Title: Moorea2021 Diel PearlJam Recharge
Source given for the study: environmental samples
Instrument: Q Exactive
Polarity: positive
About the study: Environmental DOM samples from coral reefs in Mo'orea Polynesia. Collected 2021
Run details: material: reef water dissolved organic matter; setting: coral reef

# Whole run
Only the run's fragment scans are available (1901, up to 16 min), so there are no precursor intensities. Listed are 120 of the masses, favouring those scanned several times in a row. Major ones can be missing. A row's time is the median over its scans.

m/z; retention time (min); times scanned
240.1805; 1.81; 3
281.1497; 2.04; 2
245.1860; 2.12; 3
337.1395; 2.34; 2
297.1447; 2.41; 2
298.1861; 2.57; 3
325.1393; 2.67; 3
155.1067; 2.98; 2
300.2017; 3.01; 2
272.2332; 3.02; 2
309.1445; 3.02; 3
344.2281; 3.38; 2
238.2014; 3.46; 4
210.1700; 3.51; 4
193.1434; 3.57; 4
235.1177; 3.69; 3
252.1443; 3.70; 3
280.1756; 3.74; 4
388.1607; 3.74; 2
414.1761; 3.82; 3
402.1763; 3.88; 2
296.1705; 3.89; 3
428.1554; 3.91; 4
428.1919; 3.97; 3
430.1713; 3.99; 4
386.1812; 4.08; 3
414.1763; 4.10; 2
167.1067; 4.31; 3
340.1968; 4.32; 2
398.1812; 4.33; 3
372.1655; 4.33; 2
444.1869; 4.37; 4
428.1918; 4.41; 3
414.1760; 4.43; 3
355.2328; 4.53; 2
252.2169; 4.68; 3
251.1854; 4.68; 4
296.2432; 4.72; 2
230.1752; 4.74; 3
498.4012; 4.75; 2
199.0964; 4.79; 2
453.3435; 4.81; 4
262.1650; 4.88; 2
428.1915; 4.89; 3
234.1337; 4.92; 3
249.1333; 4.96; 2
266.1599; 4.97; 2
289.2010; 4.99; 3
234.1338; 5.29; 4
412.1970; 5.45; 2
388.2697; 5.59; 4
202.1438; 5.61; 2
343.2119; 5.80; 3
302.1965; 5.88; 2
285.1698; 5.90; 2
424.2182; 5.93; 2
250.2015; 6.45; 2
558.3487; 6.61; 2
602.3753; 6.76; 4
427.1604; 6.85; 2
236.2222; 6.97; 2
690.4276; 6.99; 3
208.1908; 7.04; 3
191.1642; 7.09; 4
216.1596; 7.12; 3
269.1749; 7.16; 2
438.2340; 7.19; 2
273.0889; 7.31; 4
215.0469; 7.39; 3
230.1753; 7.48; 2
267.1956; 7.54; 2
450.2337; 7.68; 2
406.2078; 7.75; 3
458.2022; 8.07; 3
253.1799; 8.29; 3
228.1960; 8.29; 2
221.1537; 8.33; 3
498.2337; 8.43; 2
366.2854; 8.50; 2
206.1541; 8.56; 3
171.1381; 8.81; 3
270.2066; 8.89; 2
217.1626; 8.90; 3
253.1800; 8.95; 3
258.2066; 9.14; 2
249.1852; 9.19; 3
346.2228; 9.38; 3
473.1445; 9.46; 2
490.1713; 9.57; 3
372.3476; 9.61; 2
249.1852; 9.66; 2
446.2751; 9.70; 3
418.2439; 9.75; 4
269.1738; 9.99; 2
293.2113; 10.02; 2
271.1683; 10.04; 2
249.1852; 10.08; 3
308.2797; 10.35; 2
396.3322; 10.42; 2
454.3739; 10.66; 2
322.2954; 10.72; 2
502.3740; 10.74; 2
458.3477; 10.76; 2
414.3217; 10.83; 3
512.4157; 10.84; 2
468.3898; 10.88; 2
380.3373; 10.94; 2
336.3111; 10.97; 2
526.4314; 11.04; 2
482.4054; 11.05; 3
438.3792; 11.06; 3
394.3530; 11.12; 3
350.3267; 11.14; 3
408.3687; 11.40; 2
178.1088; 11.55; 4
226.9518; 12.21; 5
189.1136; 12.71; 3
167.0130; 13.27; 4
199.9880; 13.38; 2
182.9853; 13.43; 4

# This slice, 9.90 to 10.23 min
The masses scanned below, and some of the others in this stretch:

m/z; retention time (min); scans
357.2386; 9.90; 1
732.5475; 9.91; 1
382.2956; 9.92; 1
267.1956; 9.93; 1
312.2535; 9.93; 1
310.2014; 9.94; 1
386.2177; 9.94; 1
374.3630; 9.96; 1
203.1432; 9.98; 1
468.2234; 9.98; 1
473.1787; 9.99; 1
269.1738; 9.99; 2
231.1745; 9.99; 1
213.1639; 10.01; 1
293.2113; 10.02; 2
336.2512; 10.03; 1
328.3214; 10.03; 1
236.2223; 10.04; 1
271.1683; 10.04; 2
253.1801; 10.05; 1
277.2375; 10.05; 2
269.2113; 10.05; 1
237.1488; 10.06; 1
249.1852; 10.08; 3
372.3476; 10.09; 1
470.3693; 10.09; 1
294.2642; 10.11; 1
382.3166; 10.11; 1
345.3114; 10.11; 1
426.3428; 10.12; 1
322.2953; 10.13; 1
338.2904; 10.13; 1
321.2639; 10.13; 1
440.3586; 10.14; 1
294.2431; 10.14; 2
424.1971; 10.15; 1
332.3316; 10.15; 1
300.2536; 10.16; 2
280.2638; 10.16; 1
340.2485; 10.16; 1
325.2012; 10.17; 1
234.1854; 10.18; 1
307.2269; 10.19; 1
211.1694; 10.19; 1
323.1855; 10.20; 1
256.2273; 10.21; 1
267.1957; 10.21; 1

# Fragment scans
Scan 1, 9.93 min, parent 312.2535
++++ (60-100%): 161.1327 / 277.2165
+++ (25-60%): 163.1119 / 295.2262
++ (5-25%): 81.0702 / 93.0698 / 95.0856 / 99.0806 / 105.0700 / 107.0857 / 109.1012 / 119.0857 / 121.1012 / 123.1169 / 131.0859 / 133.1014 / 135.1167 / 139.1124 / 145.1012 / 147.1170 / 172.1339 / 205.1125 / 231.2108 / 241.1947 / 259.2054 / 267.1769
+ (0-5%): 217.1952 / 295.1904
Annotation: The ion is C18H34NO3+. Estimated probability 1.00.
Peak assignments: 295.2262 C18H31O3+ (NH3 lost); 277.2165 C18H29O2+ (H2O + NH3 lost); 259.2054 C18H27O+ (2 H2O + NH3 lost); 241.1947 C18H25+; 231.2108 C17H27+; 217.1952 C16H25+; 172.1339 C9H18NO2+; 163.1119 C11H15O+; 161.1327 C12H17+; 147.1170 C11H15+; 145.1012 C11H13+; 139.1124 C9H15O+; 135.1167 C10H15+; 133.1014 C10H13+; 131.0859 C10H11+; 123.1169 C9H15+; 121.1012 C9H13+; 119.0857 C9H11+; 109.1012 C8H13+; 107.0857 C8H11+; 105.0700 C8H9+; 99.0806 C6H11O+; 95.0856 C7H11+; 93.0698 C7H9+; 81.0702 C6H9+

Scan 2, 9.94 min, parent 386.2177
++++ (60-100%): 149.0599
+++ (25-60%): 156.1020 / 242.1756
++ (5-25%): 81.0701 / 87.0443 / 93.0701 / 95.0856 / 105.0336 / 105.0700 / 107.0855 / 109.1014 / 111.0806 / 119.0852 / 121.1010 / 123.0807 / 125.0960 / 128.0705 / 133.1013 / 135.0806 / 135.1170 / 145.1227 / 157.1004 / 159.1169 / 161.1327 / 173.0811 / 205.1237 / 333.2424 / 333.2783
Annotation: The ion is C19H32NO7+. Estimated probability 0.99. Class: Benzene and substituted derivatives.
Peak assignments: 242.1756 C13H24NO3+; 173.0811 C8H13O4+; 161.1327 C12H17+; 159.1169 C12H15+; 157.1004 C12H13+; 156.1020 C8H14NO2+; 149.0599 C9H9O2+; 145.1227 C8H17O2+; 135.1170 C10H15+; 135.0806 C9H11O+; 133.1013 C10H13+; 125.0960 C8H13O+; 123.0807 C8H11O+; 121.1010 C9H13+; 119.0852 C9H11+; 111.0806 C7H11O+; 109.1014 C8H13+; 107.0855 C8H11+; 105.0700 C8H9+; 105.0336 C7H5O+; 95.0856 C7H11+; 93.0701 C7H9+; 87.0443 C4H7O2+; 81.0701 C6H9+

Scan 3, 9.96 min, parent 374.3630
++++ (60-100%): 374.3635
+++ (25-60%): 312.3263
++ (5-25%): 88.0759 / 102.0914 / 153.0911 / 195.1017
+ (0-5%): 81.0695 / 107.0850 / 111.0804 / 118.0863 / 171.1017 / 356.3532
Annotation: Likely formula C22H47NO3 ([M+H]+, ion C22H48NO3+). Estimated probability 0.88.
Candidates for C22H47NO3 [M+H]+, with the chance of each: 2-[hexadecyl-[2-(2-hydroxyethoxy)ethyl]amino]ethanol, CCCCCCCCCCCCCCCCN(CCO)CCOCCO (0.41); something else (0.59)
Peak assignments: 374.3635 C22H48NO3+ precursor; 356.3532 C22H46NO2+ (H2O lost); 312.3263 C20H42NO+ (C2H6O2 lost); 111.0804 C7H11O+; 102.0914 C5H12NO+; 88.0759 C4H10NO+

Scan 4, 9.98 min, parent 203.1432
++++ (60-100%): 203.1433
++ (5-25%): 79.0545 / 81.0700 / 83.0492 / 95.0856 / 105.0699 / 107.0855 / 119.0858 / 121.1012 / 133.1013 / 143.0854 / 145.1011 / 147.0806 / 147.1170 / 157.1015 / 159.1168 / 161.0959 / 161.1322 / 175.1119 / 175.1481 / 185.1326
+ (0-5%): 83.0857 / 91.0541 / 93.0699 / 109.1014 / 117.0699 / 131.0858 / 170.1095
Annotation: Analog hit: Dihydrojasmonic Acid | CCCCCC1C(=O)CCC1CC(=O)O | [M+H-2H2O]+ | delta +26.0157 | +C2H2. Ion formula C14H19O+. Reads as C2H2 more (two carbons and a double bond). Treat the relationship as a lead only.
Peak assignments: 203.1433 C14H19O+ precursor; 185.1326 C14H17+ (H2O lost); 175.1481 C13H19+ (CO lost); 175.1119 C12H15O+ (C2H4 lost); 170.1095 C13H14+•; 161.1322 C12H17+ (C2H2O lost); 161.0959 C11H13O+ (C3H6 lost); 159.1168 C12H15+ (C2H4O lost); 157.1015 C12H13+ (C2H6O lost); 147.1170 C11H15+ (C3H4O lost); 147.0806 C10H11O+ (C4H8 lost); 145.1011 C11H13+ (C3H6O lost); 143.0854 C11H11+ (C3H8O lost); 133.1013 C10H13+ (C4H6O lost); 131.0858 C10H11+ (C4H8O lost); 121.1012 C9H13+ (C5H6O lost); 119.0858 C9H11+ (C5H8O lost); 117.0699 C9H9+ (C5H10O lost); 109.1014 C8H13+ (C6H6O lost); 107.0855 C8H11+ (C6H8O lost); 105.0699 C8H9+ (C6H10O lost); 95.0856 C7H11+; 93.0699 C7H9+; 91.0541 C7H7+; 83.0857 C6H11+; 83.0492 C5H7O+; 81.0700 C6H9+; 79.0545 C6H7+

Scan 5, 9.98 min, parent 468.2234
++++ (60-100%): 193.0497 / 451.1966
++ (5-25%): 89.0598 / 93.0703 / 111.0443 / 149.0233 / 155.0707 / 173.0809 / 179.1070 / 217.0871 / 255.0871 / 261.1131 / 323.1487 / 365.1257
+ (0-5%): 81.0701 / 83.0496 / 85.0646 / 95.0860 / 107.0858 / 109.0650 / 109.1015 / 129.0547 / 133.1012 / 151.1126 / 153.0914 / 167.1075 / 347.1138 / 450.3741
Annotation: Likely formula C23H30O9 ([M+NH4]+, ion C23H34NO9+). Estimated probability 0.87. Class: Carboxylic acids and derivatives.
Peak assignments: 451.1966 C23H31O9+ (NH3 lost); 323.1487 C17H23O6+; 261.1131 C15H17O4+; 255.0871 C12H15O6+; 217.0871 C13H13O3+; 193.0497 C10H9O4+; 179.1070 C11H15O2+; 173.0809 C8H13O4+; 155.0707 C8H11O3+; 149.0233 C8H5O3+; 133.1012 C10H13+; 111.0443 C6H7O2+; 109.1015 C8H13+; 107.0858 C8H11+; 93.0703 C7H9+; 89.0598 C4H9O2+; 83.0496 C5H7O+

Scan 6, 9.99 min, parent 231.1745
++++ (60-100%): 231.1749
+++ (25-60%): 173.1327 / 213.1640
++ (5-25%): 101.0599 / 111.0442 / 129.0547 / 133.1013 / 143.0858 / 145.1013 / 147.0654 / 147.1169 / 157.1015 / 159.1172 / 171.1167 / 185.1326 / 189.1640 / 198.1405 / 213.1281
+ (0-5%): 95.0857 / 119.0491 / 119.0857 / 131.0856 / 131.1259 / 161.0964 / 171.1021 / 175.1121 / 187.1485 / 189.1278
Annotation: The ion is C16H23O+. Estimated probability 1.00.
Peak assignments: 231.1749 C16H23O+ precursor; 213.1640 C16H21+ (H2O lost); 189.1640 C14H21+ (C2H2O lost); 189.1278 C13H17O+ (C3H6 lost); 187.1485 C14H19+ (C2H4O lost); 185.1326 C14H17+ (C2H6O lost); 175.1121 C12H15O+ (C4H8 lost); 173.1327 C13H17+ (C3H6O lost); 171.1167 C13H15+ (C3H8O lost); 161.0964 C11H13O+ (C5H10 lost); 159.1172 C12H15+ (C4H8O lost); 157.1015 C12H13+ (C4H10O lost); 147.1169 C11H15+ (C5H8O lost); 145.1013 C11H13+ (C5H10O lost); 143.0858 C11H11+ (C5H12O lost); 133.1013 C10H13+ (C6H10O lost); 131.0856 C10H11+; 119.0857 C9H11+; 119.0491 C8H7O+; 95.0857 C7H11+

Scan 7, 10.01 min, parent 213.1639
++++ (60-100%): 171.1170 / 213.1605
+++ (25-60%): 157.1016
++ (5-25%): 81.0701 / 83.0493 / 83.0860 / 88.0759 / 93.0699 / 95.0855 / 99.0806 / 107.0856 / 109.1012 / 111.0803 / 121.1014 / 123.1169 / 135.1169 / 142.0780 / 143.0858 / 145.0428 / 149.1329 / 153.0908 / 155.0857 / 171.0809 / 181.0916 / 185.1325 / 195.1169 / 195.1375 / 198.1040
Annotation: The ion is C16H21+. Estimated probability 1.00.
Peak assignments: 185.1325 C14H17+ (C2H4 lost); 171.1170 C13H15+ (C3H6 lost); 157.1016 C12H13+ (C4H8 lost); 155.0857 C12H11+ (C4H10 lost); 149.1329 C11H17+ (C5H4 lost); 143.0858 C11H11+ (C5H10 lost); 135.1169 C10H15+ (C6H6 lost); 123.1169 C9H15+ (C7H6 lost); 121.1014 C9H13+ (C7H8 lost); 109.1012 C8H13+; 107.0856 C8H11+; 95.0855 C7H11+; 93.0699 C7H9+; 83.0860 C6H11+; 81.0701 C6H9+

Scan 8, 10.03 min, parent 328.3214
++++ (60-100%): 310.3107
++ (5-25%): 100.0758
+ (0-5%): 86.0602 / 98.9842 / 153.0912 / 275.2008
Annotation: Likely formula C20H41NO2 ([M+H]+, ion C20H42NO2+). Estimated probability 0.86.
Peak assignments: 310.3107 C20H40NO+ (H2O lost); 100.0758 C5H10NO+; 86.0602 C4H8NO+

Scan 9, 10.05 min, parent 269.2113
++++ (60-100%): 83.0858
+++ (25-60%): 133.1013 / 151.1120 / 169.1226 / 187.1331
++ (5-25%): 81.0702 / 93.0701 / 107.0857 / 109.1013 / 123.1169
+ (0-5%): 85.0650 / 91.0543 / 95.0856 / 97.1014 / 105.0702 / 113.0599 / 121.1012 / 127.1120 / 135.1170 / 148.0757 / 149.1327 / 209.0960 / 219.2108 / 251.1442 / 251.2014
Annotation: The ion is C16H29O3+. Estimated probability 0.99.
Peak assignments: 187.1331 C10H19O3+ (C6H10 lost); 169.1226 C10H17O2+; 151.1120 C10H15O+; 133.1013 C10H13+; 123.1169 C9H15+; 109.1013 C8H13+; 107.0857 C8H11+; 95.0856 C7H11+; 93.0701 C7H9+; 85.0650 C5H9O+; 83.0858 C6H11+; 81.0702 C6H9+

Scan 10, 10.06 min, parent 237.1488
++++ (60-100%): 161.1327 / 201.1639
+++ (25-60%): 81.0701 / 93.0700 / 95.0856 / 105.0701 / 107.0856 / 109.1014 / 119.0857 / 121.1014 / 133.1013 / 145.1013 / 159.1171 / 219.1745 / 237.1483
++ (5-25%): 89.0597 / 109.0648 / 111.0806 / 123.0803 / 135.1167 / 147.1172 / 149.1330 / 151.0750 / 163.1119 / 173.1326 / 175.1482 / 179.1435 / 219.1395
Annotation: The ion is C14H21O3+. Estimated probability 1.00.
Peak assignments: 237.1483 C14H21O3+ precursor; 179.1435 C12H19O+ (C2H2O2 lost); 175.1482 C13H19+ (CH2O3 lost); 173.1326 C13H17+ (CH2O2 + H2O lost); 163.1119 C11H15O+ (C3H6O2 lost); 161.1327 C12H17+ (C2H4O3 lost); 159.1171 C12H15+ (C2H6O3 lost); 151.0750 C9H11O2+ (C5H10O lost); 149.1330 C11H17+ (C3H4O3 lost); 147.1172 C11H15+ (C3H6O3 lost); 145.1013 C11H13+ (C3H8O3 lost); 135.1167 C10H15+; 133.1013 C10H13+; 123.0803 C8H11O+; 121.1014 C9H13+; 119.0857 C9H11+; 111.0806 C7H11O+; 109.1014 C8H13+; 109.0648 C7H9O+; 107.0856 C8H11+; 105.0701 C8H9+; 95.0856 C7H11+; 93.0700 C7H9+; 81.0701 C6H9+

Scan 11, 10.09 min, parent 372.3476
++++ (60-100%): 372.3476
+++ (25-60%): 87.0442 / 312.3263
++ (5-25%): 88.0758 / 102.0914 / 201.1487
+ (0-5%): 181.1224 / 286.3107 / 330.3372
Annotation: The ion is C22H46NO3+. Estimated probability 0.99.
Peak assignments: 372.3476 C22H46NO3+ precursor; 312.3263 C20H42NO+ (C2H4O2 lost); 286.3107 C18H40NO+ (C4H6O2 lost); 201.1487 C11H21O3+; 102.0914 C5H12NO+; 88.0758 C4H10NO+; 87.0442 C4H7O2+

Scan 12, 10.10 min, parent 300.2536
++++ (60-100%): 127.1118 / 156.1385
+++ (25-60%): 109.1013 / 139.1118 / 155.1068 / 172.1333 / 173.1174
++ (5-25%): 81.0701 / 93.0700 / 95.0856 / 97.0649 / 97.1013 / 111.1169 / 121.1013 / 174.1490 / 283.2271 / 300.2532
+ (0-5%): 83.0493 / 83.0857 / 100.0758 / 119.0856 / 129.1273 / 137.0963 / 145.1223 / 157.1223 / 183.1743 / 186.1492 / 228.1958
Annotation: The ion is C17H34NO3+. Estimated probability 0.99.
Peak assignments: 300.2532 C17H34NO3+ precursor; 283.2271 C17H31O3+ (NH3 lost); 174.1490 C9H20NO2+; 173.1174 C9H17O3+; 172.1333 C9H18NO2+; 156.1385 C9H18NO+; 155.1068 C9H15O2+; 139.1118 C9H15O+; 137.0963 C9H13O+; 127.1118 C8H15O+; 121.1013 C9H13+; 111.1169 C8H15+; 109.1013 C8H13+; 100.0758 C5H10NO+; 97.1013 C7H13+; 97.0649 C6H9O+; 95.0856 C7H11+; 93.0700 C7H9+; 81.0701 C6H9+

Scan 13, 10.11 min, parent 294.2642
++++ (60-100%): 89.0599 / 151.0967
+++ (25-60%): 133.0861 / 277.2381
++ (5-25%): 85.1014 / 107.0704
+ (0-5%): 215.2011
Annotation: Likely formula C15H32O4 ([M+NH4]+, ion C15H36NO4+). Estimated probability 0.99.
Candidates for C15H32O4 [M+NH4]+, with the chance of each: 2-[2-(2-nonoxyethoxy)ethoxy]ethanol, CCCCCCCCCOCCOCCOCCO (0.45); 2-[2-[2-(7-methyloctoxy)ethoxy]ethoxy]ethanol, CC(C)CCCCCCOCCOCCOCCO (0.04); something else (0.51)
Peak assignments: 277.2381 C15H33O4+ (NH3 lost); 151.0967 C6H15O4+; 107.0704 C4H11O3+; 85.1014 C6H13+

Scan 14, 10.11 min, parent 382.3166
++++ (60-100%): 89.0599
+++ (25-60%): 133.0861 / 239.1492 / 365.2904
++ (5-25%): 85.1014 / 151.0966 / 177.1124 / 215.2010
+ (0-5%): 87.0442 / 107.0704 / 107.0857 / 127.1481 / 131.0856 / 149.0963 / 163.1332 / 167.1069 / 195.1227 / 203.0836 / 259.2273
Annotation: Likely formula C19H40O6 ([M+NH4]+, ion C19H44NO6+). Estimated probability 1.00. Class: Organooxygen compounds.
Peak assignments: 365.2904 C19H41O6+ (NH3 lost); 239.1492 C10H23O6+; 195.1227 C8H19O5+; 177.1124 C8H17O4+; 151.0966 C6H15O4+; 133.0861 C6H13O3+; 89.0599 C4H9O2+; 85.1014 C6H13+

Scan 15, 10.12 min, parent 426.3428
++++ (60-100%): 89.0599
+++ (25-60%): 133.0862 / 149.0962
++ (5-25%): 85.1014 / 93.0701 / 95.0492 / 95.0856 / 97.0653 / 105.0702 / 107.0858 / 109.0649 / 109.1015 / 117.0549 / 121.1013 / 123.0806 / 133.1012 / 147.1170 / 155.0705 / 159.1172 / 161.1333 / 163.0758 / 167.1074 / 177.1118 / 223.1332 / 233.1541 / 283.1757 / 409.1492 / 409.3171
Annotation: Likely formula C21H44O7 ([M+NH4]+, ion C21H48NO7+). Estimated probability 0.94.
Candidates for C21H44O7 [M+NH4]+, with the chance of each: CCCCCCCCCOCCOCCOCCOCCOCCOCCO (0.18); something else (0.82)
Peak assignments: 409.3171 C21H45O7+ (NH3 lost); 283.1757 C12H27O7+; 233.1541 C15H21O2+; 223.1332 C13H19O3+; 177.1118 C8H17O4+; 167.1074 C10H15O2+; 163.0758 C10H11O2+; 161.1333 C12H17+; 159.1172 C12H15+; 155.0705 C8H11O3+; 149.0962 C10H13O+; 147.1170 C11H15+; 133.1012 C10H13+; 133.0862 C6H13O3+; 123.0806 C8H11O+; 121.1013 C9H13+; 117.0549 C5H9O3+; 109.1015 C8H13+; 109.0649 C7H9O+; 107.0858 C8H11+; 105.0702 C8H9+; 97.0653 C6H9O+; 95.0856 C7H11+; 95.0492 C6H7O+; 93.0701 C7H9+; 89.0599 C4H9O2+; 85.1014 C6H13+

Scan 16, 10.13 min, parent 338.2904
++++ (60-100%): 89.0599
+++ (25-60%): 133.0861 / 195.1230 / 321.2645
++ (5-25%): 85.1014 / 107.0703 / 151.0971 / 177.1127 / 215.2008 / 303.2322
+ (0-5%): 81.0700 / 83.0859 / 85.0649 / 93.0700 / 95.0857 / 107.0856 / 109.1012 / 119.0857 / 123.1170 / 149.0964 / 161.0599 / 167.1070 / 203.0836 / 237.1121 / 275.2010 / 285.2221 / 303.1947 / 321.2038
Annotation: Likely formula C17H36O5 ([M+NH4]+, ion C17H40NO5+). Estimated probability 0.98.
Candidates for C17H36O5 [M+NH4]+, with the chance of each: 2-[2-[2-(2-nonoxyethoxy)ethoxy]ethoxy]ethanol, CCCCCCCCCOCCOCCOCCOCCO (0.34); 2-[2-[2-[2-(7-methyloctoxy)ethoxy]ethoxy]ethoxy]ethanol, CC(C)CCCCCCOCCOCCOCCOCCO (0.06); something else (0.60)
Peak assignments: 321.2645 C17H37O5+ (NH3 lost); 195.1230 C8H19O5+; 151.0971 C6H15O4+; 107.0703 C4H11O3+; 85.1014 C6H13+

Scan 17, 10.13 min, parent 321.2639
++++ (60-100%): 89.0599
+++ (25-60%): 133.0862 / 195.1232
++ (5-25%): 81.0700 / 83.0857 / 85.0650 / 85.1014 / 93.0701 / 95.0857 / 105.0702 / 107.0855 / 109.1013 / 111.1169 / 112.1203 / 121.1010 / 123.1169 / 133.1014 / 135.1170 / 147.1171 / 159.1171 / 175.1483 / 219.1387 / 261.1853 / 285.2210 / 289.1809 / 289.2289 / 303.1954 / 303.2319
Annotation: Comes out with scan 16, and together they fit one molecule, C17H36O5, as [M+NH4]+ there and [M+H]+ here. So this ion is probably C17H37O5+.
Candidates for C17H36O5 [M+H]+, with the chance of each: 2-[2-[2-(2-nonoxyethoxy)ethoxy]ethoxy]ethanol, CCCCCCCCCOCCOCCOCCOCCO (0.19); something else (0.81)
Peak assignments: 195.1232 C8H19O5+; 175.1483 C13H19+; 159.1171 C12H15+; 147.1171 C11H15+; 135.1170 C10H15+; 133.1014 C10H13+; 123.1169 C9H15+; 121.1010 C9H13+; 111.1169 C8H15+; 109.1013 C8H13+; 107.0855 C8H11+; 105.0702 C8H9+; 95.0857 C7H11+; 93.0701 C7H9+; 85.1014 C6H13+; 85.0650 C5H9O+; 83.0857 C6H11+; 81.0700 C6H9+

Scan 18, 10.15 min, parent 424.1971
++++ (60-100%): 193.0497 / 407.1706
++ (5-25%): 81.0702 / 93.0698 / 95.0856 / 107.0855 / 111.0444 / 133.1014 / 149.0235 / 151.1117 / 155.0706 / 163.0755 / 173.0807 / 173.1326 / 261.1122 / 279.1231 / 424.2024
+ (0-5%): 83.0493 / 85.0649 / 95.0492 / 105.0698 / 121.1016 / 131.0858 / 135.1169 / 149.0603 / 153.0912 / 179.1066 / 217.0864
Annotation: Likely formula C21H26O8 ([M+NH4]+, ion C21H30NO8+). Estimated probability 0.97. Class: Carboxylic acids and derivatives.
Peak assignments: 407.1706 C21H27O8+ (NH3 lost); 279.1231 C15H19O5+; 261.1122 C15H17O4+; 217.0864 C13H13O3+; 193.0497 C10H9O4+; 179.1066 C11H15O2+; 173.1326 C13H17+; 173.0807 C8H13O4+; 163.0755 C10H11O2+; 155.0706 C8H11O3+; 153.0912 C9H13O2+; 151.1117 C10H15O+; 149.0603 C9H9O2+; 149.0235 C8H5O3+; 135.1169 C10H15+; 133.1014 C10H13+; 131.0858 C10H11+; 121.1016 C9H13+; 111.0444 C6H7O2+; 107.0855 C8H11+; 105.0698 C8H9+; 95.0856 C7H11+; 95.0492 C6H7O+; 93.0698 C7H9+; 85.0649 C5H9O+; 83.0493 C5H7O+; 81.0702 C6H9+

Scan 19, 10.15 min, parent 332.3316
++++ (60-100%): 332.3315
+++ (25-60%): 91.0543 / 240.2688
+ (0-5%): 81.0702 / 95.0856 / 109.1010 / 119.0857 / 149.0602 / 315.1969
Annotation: The ion is C23H42N+. Estimated probability 1.00. Class: Benzene and substituted derivatives.
Peak assignments: 332.3315 C23H42N+ precursor; 240.2688 C16H34N+ (C7H8 lost); 91.0543 C7H7+

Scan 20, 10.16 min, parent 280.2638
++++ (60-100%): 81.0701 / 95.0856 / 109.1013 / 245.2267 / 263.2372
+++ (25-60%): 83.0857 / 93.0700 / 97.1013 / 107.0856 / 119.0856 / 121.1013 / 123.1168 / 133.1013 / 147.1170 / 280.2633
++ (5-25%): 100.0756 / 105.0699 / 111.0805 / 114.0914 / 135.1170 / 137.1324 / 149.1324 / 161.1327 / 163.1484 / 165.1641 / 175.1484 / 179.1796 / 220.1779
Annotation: The ion is C18H34NO+. Estimated probability 0.99.
Peak assignments: 280.2633 C18H34NO+ precursor; 263.2372 C18H31O+ (NH3 lost); 245.2267 C18H29+ (H2O + NH3 lost); 179.1796 C13H23+; 165.1641 C12H21+; 163.1484 C12H19+; 149.1324 C11H17+; 147.1170 C11H15+; 137.1324 C10H17+; 135.1170 C10H15+; 133.1013 C10H13+; 123.1168 C9H15+; 121.1013 C9H13+; 119.0856 C9H11+; 114.0914 C6H12NO+; 111.0805 C7H11O+; 109.1013 C8H13+; 107.0856 C8H11+; 105.0699 C8H9+; 100.0756 C5H10NO+; 97.1013 C7H13+; 95.0856 C7H11+; 93.0700 C7H9+; 83.0857 C6H11+; 81.0701 C6H9+

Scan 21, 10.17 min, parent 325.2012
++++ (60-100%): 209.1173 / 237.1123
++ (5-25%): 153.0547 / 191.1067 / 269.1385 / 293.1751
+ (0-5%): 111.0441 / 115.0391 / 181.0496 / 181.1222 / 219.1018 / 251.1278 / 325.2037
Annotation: Best ion formula, uncertain: C18H29O5+. Estimated probability 0.84.
Peak assignments: 325.2037 C18H29O5+ precursor; 293.1751 C17H25O4+ (CH4O lost); 269.1385 C14H21O5+ (C4H8 lost); 237.1123 C13H17O4+ (C5H12O lost); 209.1173 C12H17O3+; 191.1067 C12H15O2+; 181.0496 C9H9O4+; 153.0547 C8H9O3+; 111.0441 C6H7O2+

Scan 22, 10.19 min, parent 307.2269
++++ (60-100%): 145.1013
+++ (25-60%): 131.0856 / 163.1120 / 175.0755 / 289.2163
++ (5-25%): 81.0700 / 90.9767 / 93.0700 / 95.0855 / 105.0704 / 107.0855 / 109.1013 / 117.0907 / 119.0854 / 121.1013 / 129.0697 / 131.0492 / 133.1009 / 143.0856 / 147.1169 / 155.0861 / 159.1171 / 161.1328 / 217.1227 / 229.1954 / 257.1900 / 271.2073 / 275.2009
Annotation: The ion is C19H31O3+. Estimated probability 1.00.
Peak assignments: 289.2163 C19H29O2+ (H2O lost); 275.2009 C18H27O2+ (CH4O lost); 257.1900 C18H25O+; 229.1954 C17H25+ (C2H6O3 lost); 163.1120 C11H15O+; 161.1328 C12H17+; 159.1171 C12H15+; 155.0861 C12H11+; 147.1169 C11H15+; 145.1013 C11H13+; 143.0856 C11H11+; 133.1009 C10H13+; 131.0856 C10H11+; 131.0492 C9H7O+; 129.0697 C10H9+; 121.1013 C9H13+; 119.0854 C9H11+; 117.0907 C6H13O2+; 109.1013 C8H13+; 107.0855 C8H11+; 105.0704 C8H9+; 95.0855 C7H11+; 93.0700 C7H9+; 81.0700 C6H9+

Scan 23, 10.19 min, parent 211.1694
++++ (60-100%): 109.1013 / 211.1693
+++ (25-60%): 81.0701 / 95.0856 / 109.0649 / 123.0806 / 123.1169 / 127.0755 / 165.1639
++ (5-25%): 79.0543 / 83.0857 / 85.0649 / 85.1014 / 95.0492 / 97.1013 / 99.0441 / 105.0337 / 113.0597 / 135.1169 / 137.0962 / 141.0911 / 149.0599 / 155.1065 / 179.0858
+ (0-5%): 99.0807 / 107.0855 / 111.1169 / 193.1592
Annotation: Likely formula C13H22O2 ([M+H]+, ion C13H23O2+). Estimated probability 0.94.
Candidates for C13H22O2 [M+H]+, with the chance of each: 2-heptyl-3,4-dimethyl-2H-furan-5-one, CCCCCCCC1OC(=O)C(C)=C1C (0.17); 5-methyl-3-(5-methylheptyl)furan-2(5H)-one, CCC(C)CCCCC1=CC(C)OC1=O (0.04); 3-nonylideneoxolan-2-one, CCCCCCCCC=C1CCOC1=O (0.03); something else (0.76)
Peak assignments: 211.1693 C13H23O2+ precursor; 193.1592 C13H21O+ (H2O lost); 165.1639 C12H21+ (CH2O2 lost); 155.1065 C9H15O2+ (C4H8 lost); 141.0911 C8H13O2+ (C5H10 lost); 137.0962 C9H13O+ (C4H10O lost); 135.1169 C10H15+ (C3H8O2 lost); 127.0755 C7H11O2+ (C6H12 lost); 123.1169 C9H15+ (C4H8O2 lost); 123.0806 C8H11O+ (C5H12O lost); 113.0597 C6H9O2+ (C7H14 lost); 111.1169 C8H15+; 109.1013 C8H13+; 109.0649 C7H9O+; 107.0855 C8H11+; 99.0807 C6H11O+; 99.0441 C5H7O2+; 97.1013 C7H13+; 95.0856 C7H11+; 95.0492 C6H7O+; 85.1014 C6H13+; 85.0649 C5H9O+; 83.0857 C6H11+; 81.0701 C6H9+; 79.0543 C6H7+

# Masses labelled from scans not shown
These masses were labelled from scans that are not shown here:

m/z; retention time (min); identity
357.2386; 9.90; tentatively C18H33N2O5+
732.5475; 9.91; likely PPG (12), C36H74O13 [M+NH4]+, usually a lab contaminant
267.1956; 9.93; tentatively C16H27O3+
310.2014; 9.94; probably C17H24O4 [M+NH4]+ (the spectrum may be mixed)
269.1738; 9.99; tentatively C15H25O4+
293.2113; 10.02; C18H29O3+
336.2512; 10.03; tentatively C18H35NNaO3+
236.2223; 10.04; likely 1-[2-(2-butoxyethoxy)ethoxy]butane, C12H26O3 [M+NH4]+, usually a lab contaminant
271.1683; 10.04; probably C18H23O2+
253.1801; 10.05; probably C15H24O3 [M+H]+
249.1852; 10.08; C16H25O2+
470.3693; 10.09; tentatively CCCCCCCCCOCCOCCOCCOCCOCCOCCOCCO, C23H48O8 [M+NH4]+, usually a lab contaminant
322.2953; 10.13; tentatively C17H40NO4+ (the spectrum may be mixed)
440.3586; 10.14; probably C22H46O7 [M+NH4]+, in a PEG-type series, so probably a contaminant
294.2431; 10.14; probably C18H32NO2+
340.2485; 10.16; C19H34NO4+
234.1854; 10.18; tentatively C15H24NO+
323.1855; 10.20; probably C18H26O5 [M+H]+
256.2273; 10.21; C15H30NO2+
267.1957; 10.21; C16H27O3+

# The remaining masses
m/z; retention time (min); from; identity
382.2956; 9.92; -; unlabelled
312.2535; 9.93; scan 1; C18H34NO3+
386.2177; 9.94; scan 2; C19H32NO7+
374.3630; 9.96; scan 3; probably C22H47NO3 [M+H]+
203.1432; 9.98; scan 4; C14H19O+
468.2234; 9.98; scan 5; probably C23H30O9 [M+NH4]+
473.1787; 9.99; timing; probably [M+Na]+ of the molecule that gives 468.2234 (C23H30O9)
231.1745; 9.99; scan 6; C16H23O+
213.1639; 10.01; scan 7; C16H21+
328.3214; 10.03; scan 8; probably C20H41NO2 [M+H]+
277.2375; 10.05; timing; probably [M+H]+ of the molecule that gives 294.2642 (C15H32O4), in a PEG-type series, so probably a contaminant
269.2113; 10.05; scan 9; C16H29O3+
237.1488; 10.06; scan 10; C14H21O3+
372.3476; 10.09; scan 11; C22H46NO3+
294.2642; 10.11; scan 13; probably C15H32O4 [M+NH4]+, in a PEG-type series, so probably a contaminant
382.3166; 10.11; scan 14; probably C19H40O6 [M+NH4]+, in a PEG-type series, so probably a contaminant
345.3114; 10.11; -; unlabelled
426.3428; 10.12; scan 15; probably C21H44O7 [M+NH4]+, in a PEG-type series, so probably a contaminant
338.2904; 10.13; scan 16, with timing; probably [M+NH4]+ of the molecule that gives 321.2639 (C17H36O5)
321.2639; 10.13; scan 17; probably C17H36O5 [M+H]+
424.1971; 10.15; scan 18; probably C21H26O8 [M+NH4]+
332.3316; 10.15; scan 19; C23H42N+
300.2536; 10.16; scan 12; C17H34NO3+
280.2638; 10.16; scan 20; C18H34NO+
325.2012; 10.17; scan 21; tentatively C18H29O5+
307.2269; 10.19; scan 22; C19H31O3+
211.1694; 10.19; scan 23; probably C13H22O2 [M+H]+

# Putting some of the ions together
- At 9.98 min, 2 masses probably come from one molecule, C23H30O9: 468.2234 [M+NH4]+ and 473.1787 [M+Na]+.
- At 10.11 min, 2 masses probably come from one molecule, C15H32O4, in a PEG-type series, so probably a contaminant: 294.2642 [M+NH4]+ and 277.2375 [M+H]+.
- At 10.13 min, 2 masses probably come from one molecule, C17H36O5: 321.2639 [M+H]+ and 338.2904 [M+NH4]+.